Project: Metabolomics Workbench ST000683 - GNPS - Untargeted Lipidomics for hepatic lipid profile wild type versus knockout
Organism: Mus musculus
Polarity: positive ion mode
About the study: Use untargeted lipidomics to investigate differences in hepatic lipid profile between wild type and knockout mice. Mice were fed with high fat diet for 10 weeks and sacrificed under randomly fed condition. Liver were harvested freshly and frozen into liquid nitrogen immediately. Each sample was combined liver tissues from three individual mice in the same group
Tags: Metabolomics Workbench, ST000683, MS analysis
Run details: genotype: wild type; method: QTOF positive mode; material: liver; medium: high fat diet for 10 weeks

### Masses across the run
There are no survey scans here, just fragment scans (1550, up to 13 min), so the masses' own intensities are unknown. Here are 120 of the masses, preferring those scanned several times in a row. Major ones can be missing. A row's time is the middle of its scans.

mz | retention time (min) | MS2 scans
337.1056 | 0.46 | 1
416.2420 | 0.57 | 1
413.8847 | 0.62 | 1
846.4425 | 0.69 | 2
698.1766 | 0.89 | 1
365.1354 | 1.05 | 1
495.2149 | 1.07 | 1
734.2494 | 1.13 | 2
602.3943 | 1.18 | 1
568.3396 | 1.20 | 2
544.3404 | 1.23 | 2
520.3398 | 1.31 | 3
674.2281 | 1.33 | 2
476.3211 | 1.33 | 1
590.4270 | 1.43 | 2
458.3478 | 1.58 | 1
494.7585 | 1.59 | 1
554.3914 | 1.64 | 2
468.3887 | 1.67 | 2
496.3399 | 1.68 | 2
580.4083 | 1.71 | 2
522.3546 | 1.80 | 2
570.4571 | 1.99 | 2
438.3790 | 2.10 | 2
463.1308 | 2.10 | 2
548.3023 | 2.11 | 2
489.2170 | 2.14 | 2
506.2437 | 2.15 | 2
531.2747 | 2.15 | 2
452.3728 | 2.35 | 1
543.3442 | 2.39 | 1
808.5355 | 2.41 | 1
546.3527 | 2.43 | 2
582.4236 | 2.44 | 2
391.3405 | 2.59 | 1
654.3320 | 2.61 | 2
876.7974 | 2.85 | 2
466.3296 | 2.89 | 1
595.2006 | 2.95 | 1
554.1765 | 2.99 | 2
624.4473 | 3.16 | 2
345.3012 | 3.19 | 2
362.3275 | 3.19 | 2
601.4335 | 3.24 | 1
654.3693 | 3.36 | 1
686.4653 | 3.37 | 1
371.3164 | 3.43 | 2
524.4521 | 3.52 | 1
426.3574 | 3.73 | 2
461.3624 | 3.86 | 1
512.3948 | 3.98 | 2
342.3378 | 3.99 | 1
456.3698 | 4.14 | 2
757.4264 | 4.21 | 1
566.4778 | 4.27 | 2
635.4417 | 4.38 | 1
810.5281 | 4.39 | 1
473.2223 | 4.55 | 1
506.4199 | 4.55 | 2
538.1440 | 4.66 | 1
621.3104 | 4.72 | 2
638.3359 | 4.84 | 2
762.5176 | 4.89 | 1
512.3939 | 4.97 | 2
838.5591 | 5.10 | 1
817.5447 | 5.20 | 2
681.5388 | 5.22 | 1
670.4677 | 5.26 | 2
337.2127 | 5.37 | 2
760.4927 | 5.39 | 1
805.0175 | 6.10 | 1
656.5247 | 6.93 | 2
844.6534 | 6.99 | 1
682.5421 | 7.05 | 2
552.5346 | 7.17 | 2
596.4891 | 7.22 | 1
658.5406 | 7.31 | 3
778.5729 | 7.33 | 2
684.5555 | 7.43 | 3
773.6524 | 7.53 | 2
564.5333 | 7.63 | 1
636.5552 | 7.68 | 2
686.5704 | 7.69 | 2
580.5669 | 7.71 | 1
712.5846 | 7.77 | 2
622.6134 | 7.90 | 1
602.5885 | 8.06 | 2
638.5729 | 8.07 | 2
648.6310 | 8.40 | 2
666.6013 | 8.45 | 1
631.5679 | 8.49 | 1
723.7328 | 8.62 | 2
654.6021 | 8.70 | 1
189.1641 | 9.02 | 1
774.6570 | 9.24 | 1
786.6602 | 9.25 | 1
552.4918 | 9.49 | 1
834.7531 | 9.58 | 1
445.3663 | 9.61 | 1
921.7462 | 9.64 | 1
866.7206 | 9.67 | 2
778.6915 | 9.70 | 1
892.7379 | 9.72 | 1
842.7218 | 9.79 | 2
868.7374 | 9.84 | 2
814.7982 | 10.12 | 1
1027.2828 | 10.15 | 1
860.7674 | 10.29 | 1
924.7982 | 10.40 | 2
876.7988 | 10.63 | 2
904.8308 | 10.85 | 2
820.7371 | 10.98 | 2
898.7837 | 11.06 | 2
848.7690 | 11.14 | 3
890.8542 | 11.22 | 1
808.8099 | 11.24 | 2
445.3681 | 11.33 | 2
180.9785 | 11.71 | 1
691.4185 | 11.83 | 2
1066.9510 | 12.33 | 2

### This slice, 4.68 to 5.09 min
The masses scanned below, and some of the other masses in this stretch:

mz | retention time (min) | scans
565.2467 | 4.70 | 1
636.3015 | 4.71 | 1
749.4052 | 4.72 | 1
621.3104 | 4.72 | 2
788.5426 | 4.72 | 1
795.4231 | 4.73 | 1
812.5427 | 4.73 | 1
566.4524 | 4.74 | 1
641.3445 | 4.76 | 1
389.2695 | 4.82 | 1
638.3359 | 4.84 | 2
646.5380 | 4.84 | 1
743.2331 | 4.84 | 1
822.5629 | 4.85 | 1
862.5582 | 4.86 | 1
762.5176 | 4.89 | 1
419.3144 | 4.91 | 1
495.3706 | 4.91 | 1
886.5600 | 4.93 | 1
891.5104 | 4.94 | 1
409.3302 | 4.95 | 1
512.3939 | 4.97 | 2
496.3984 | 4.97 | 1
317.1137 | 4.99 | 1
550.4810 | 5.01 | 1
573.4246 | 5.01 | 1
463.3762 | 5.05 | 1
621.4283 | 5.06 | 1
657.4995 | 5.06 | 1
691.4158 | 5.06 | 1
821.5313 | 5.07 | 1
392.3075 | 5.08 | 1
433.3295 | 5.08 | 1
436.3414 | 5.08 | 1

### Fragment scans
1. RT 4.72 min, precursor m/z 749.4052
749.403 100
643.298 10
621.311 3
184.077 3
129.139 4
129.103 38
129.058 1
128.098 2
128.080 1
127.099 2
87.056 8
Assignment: Fragments with one fitting formula: 129.139 C7H17N2+, 87.056 C3H7N2O+.

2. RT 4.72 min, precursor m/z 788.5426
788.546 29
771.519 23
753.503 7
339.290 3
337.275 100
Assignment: C42H79NO10P+; most likely C42H75O10P as [M+NH4]+. No structure assigned. Confidence 0.97. Likely class: Glycerophospholipids.
Peak assignments:
337.275: C21H37O3+
753.503: C42H74O9P+
771.519: C42H76O10P+
788.546: precursor

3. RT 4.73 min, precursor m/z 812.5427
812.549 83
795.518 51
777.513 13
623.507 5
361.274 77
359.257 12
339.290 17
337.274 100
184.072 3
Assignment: Tentative composition C44H79NO10P+.
Peak assignments:
337.274: C21H37O3+
339.290: C21H39O3+
359.257: C23H35O3+
361.274: C23H37O3+
795.518: C44H76O10P+
812.549: precursor

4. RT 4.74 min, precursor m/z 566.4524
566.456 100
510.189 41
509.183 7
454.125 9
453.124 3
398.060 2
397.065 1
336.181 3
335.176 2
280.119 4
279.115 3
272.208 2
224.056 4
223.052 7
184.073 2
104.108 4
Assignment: Tentative composition C30H65NO6P+.

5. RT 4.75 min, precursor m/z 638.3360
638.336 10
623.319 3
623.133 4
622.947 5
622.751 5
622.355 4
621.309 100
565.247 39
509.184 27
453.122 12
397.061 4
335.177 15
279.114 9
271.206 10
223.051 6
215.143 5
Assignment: Tentative composition C33H54NO7P2+. Confidence 0.59.
Possible structures for C33H50O7P2 [M+NH4]+ (probability):
39% CC(C)(C)c1ccc(OP2OCC3(CO2)COP(=O)(Oc2ccc(C(C)(C)C)cc2C(C)(C)C)OC3)c(C(C)(C)C)c1
61% something else
Peak assignments:
215.143: C15H19O+
271.206: C19H27O+
397.061: C17H19O7P2+
453.122: C21H27O7P2+
509.184: C25H35O7P2+
565.247: C29H43O7P2+
621.309: C33H51O7P2+
638.336: precursor

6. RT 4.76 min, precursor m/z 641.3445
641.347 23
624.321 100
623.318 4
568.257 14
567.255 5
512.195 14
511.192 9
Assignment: Mass differences fit NH3 to 624.321. Formula candidates: C28H53N2O14+, score 0.10.

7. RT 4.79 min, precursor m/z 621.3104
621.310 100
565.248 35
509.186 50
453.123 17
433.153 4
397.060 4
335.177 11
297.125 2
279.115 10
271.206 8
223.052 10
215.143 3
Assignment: C33H51O7P2+; most likely C33H50O7P2 as [M+H]+. No structure assigned. Confidence 0.95. Likely class: Benzene and substituted derivatives.
Peak assignments:
215.143: C15H19O+
223.052: C11H12O3P+
271.206: C19H27O+
279.115: C15H20O3P+
397.060: C17H19O7P2+
433.153: C19H31O7P2+
453.123: C21H27O7P2+
509.186: C25H35O7P2+
565.248: C29H43O7P2+
621.310: precursor

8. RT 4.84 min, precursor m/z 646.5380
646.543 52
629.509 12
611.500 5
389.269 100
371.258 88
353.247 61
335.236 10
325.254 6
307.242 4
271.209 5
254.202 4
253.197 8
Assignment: Tentative composition C40H72NO5+. Confidence 0.65.
Peak assignments:
253.197: C19H25+
307.242: C23H31+
325.254: C23H33O+
335.236: C24H31O+
353.247: C24H33O2+
389.269: C24H37O4+
611.500: C40H67O4+
646.543: precursor

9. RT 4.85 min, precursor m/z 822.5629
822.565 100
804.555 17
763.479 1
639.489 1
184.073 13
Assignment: Likely the lipid PC 38:6;O (C46H80NO9P, [M+H]+). Confidence 0.83.
Peak assignments:
184.073: C5H15NO4P+
804.555: C46H79NO8P+
822.565: precursor

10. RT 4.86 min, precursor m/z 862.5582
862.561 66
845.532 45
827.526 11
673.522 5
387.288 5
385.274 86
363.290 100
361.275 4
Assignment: Tentative composition C48H81NO10P+.
Peak assignments:
361.275: C23H37O3+
363.290: C23H39O3+
387.288: C25H39O3+
827.526: C48H76O9P+
845.532: C48H78O10P+
862.561: precursor

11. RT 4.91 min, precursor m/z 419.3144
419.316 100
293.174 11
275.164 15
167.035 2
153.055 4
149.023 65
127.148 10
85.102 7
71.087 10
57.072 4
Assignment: Likely Diisononyl phthalate, CC(C)CCCCCCOC(=O)c1ccccc1C(=O)OCCCCCCC(C)C or a close isomer (C26H42O4, [M+H]+). Confidence 0.76. Likely class: Benzene and substituted derivatives.
Peak assignments:
85.102: C6H13+
127.148: C9H19+
149.023: C8H5O3+
153.055: C8H9O3+
275.164: C17H23O3+
293.174: C17H25O4+
419.316: precursor

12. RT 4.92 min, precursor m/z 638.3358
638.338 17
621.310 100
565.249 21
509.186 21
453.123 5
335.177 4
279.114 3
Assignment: Tentative composition C33H54NO7P2+. Confidence 0.59.
Possible structures for C33H50O7P2 [M+NH4]+ (probability):
39% CC(C)(C)c1ccc(OP2OCC3(CO2)COP(=O)(Oc2ccc(C(C)(C)C)cc2C(C)(C)C)OC3)c(C(C)(C)C)c1
61% something else
Peak assignments:
453.123: C21H27O7P2+
509.186: C25H35O7P2+
565.249: C29H43O7P2+
621.310: C33H51O7P2+
638.338: precursor

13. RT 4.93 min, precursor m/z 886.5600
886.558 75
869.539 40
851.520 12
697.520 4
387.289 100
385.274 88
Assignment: C50H81NO10P+; most likely C50H77O10P as [M+NH4]+. No structure assigned. Confidence 0.98. Likely class: Glycerophospholipids.
Peak assignments:
387.289: C25H39O3+
851.520: C50H76O9P+
869.539: C50H78O10P+
886.558: precursor

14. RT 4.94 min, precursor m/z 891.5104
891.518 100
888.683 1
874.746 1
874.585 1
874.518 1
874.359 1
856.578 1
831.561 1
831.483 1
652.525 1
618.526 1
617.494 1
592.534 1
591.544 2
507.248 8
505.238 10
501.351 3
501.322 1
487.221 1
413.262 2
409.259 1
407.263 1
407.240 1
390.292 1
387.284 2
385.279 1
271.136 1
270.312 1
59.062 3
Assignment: Appears at about the same time as scan 13, and together they fit one molecule, C50H77O10P, as [M+NH4]+ there and [M+Na]+ here. The ion is then C50H77NaO10P+.
Peak assignments:
407.240: C21H36NaO6+
409.259: C23H37O6+
505.238: C27H38O7P+
874.518: C50H76NaO9P+•
891.518: precursor

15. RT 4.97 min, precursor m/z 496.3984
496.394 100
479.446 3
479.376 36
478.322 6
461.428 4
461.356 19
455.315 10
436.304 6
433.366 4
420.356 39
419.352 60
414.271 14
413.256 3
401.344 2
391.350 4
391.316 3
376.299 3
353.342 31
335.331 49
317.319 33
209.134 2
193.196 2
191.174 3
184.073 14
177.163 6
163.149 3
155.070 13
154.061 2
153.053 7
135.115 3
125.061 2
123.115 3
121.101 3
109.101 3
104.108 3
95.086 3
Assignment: Fragments with one fitting formula: 163.149 C12H19+, 121.101 C9H13+, 104.108 C5H14NO+.

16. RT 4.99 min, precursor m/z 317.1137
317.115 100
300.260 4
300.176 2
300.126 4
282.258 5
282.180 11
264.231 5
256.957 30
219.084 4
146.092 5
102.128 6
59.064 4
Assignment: Fragments with one fitting formula: 146.092 C5H12N3O2+, 102.128 C6H16N+.

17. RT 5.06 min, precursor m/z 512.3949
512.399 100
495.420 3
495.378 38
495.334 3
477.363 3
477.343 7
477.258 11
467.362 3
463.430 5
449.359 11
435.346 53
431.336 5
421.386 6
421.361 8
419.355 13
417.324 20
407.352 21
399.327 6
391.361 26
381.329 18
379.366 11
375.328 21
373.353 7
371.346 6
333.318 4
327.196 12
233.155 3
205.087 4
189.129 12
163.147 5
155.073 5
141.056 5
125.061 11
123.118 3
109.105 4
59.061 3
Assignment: Fragments with one fitting formula: 125.061 C7H9O2+, 59.061 C2H7N2+.

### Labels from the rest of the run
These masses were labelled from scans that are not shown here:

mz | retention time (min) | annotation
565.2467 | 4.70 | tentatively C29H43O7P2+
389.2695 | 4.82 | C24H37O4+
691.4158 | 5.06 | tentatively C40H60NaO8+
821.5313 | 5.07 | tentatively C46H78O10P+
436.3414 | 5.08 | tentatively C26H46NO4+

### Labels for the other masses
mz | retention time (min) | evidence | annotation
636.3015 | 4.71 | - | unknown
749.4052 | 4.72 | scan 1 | unknown
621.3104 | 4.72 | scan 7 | probably C33H50O7P2 [M+H]+
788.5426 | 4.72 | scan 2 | probably C42H75O10P [M+NH4]+
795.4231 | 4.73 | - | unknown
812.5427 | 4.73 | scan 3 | tentatively C44H79NO10P+
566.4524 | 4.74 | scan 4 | tentatively C30H65NO6P+
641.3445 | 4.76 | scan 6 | unknown
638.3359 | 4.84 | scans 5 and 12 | tentatively C33H54NO7P2+
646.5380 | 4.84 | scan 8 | tentatively C40H72NO5+
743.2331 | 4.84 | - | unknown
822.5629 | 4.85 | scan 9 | likely PC 38:6;O, C46H80NO9P [M+H]+
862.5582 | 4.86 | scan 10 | tentatively C48H81NO10P+
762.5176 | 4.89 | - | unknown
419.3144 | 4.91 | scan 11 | likely Diisononyl phthalate or an isomer, C26H42O4 [M+H]+, usually a lab contaminant
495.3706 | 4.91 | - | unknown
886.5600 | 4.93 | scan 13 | probably C50H77O10P [M+NH4]+
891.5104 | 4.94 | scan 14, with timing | probably [M+Na]+ of the molecule that gives 886.5600 (C50H77O10P)
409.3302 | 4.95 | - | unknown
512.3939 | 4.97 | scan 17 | unknown
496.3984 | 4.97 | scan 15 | unknown
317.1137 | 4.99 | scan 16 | unknown
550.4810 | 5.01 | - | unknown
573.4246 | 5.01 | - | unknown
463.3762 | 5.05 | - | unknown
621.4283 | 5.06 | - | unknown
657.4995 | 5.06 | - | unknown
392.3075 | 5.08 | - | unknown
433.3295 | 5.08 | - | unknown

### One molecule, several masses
- At 4.93 min, 2 masses probably come from one molecule, C50H77O10P: 886.5600 [M+NH4]+ and 891.5104 [M+Na]+.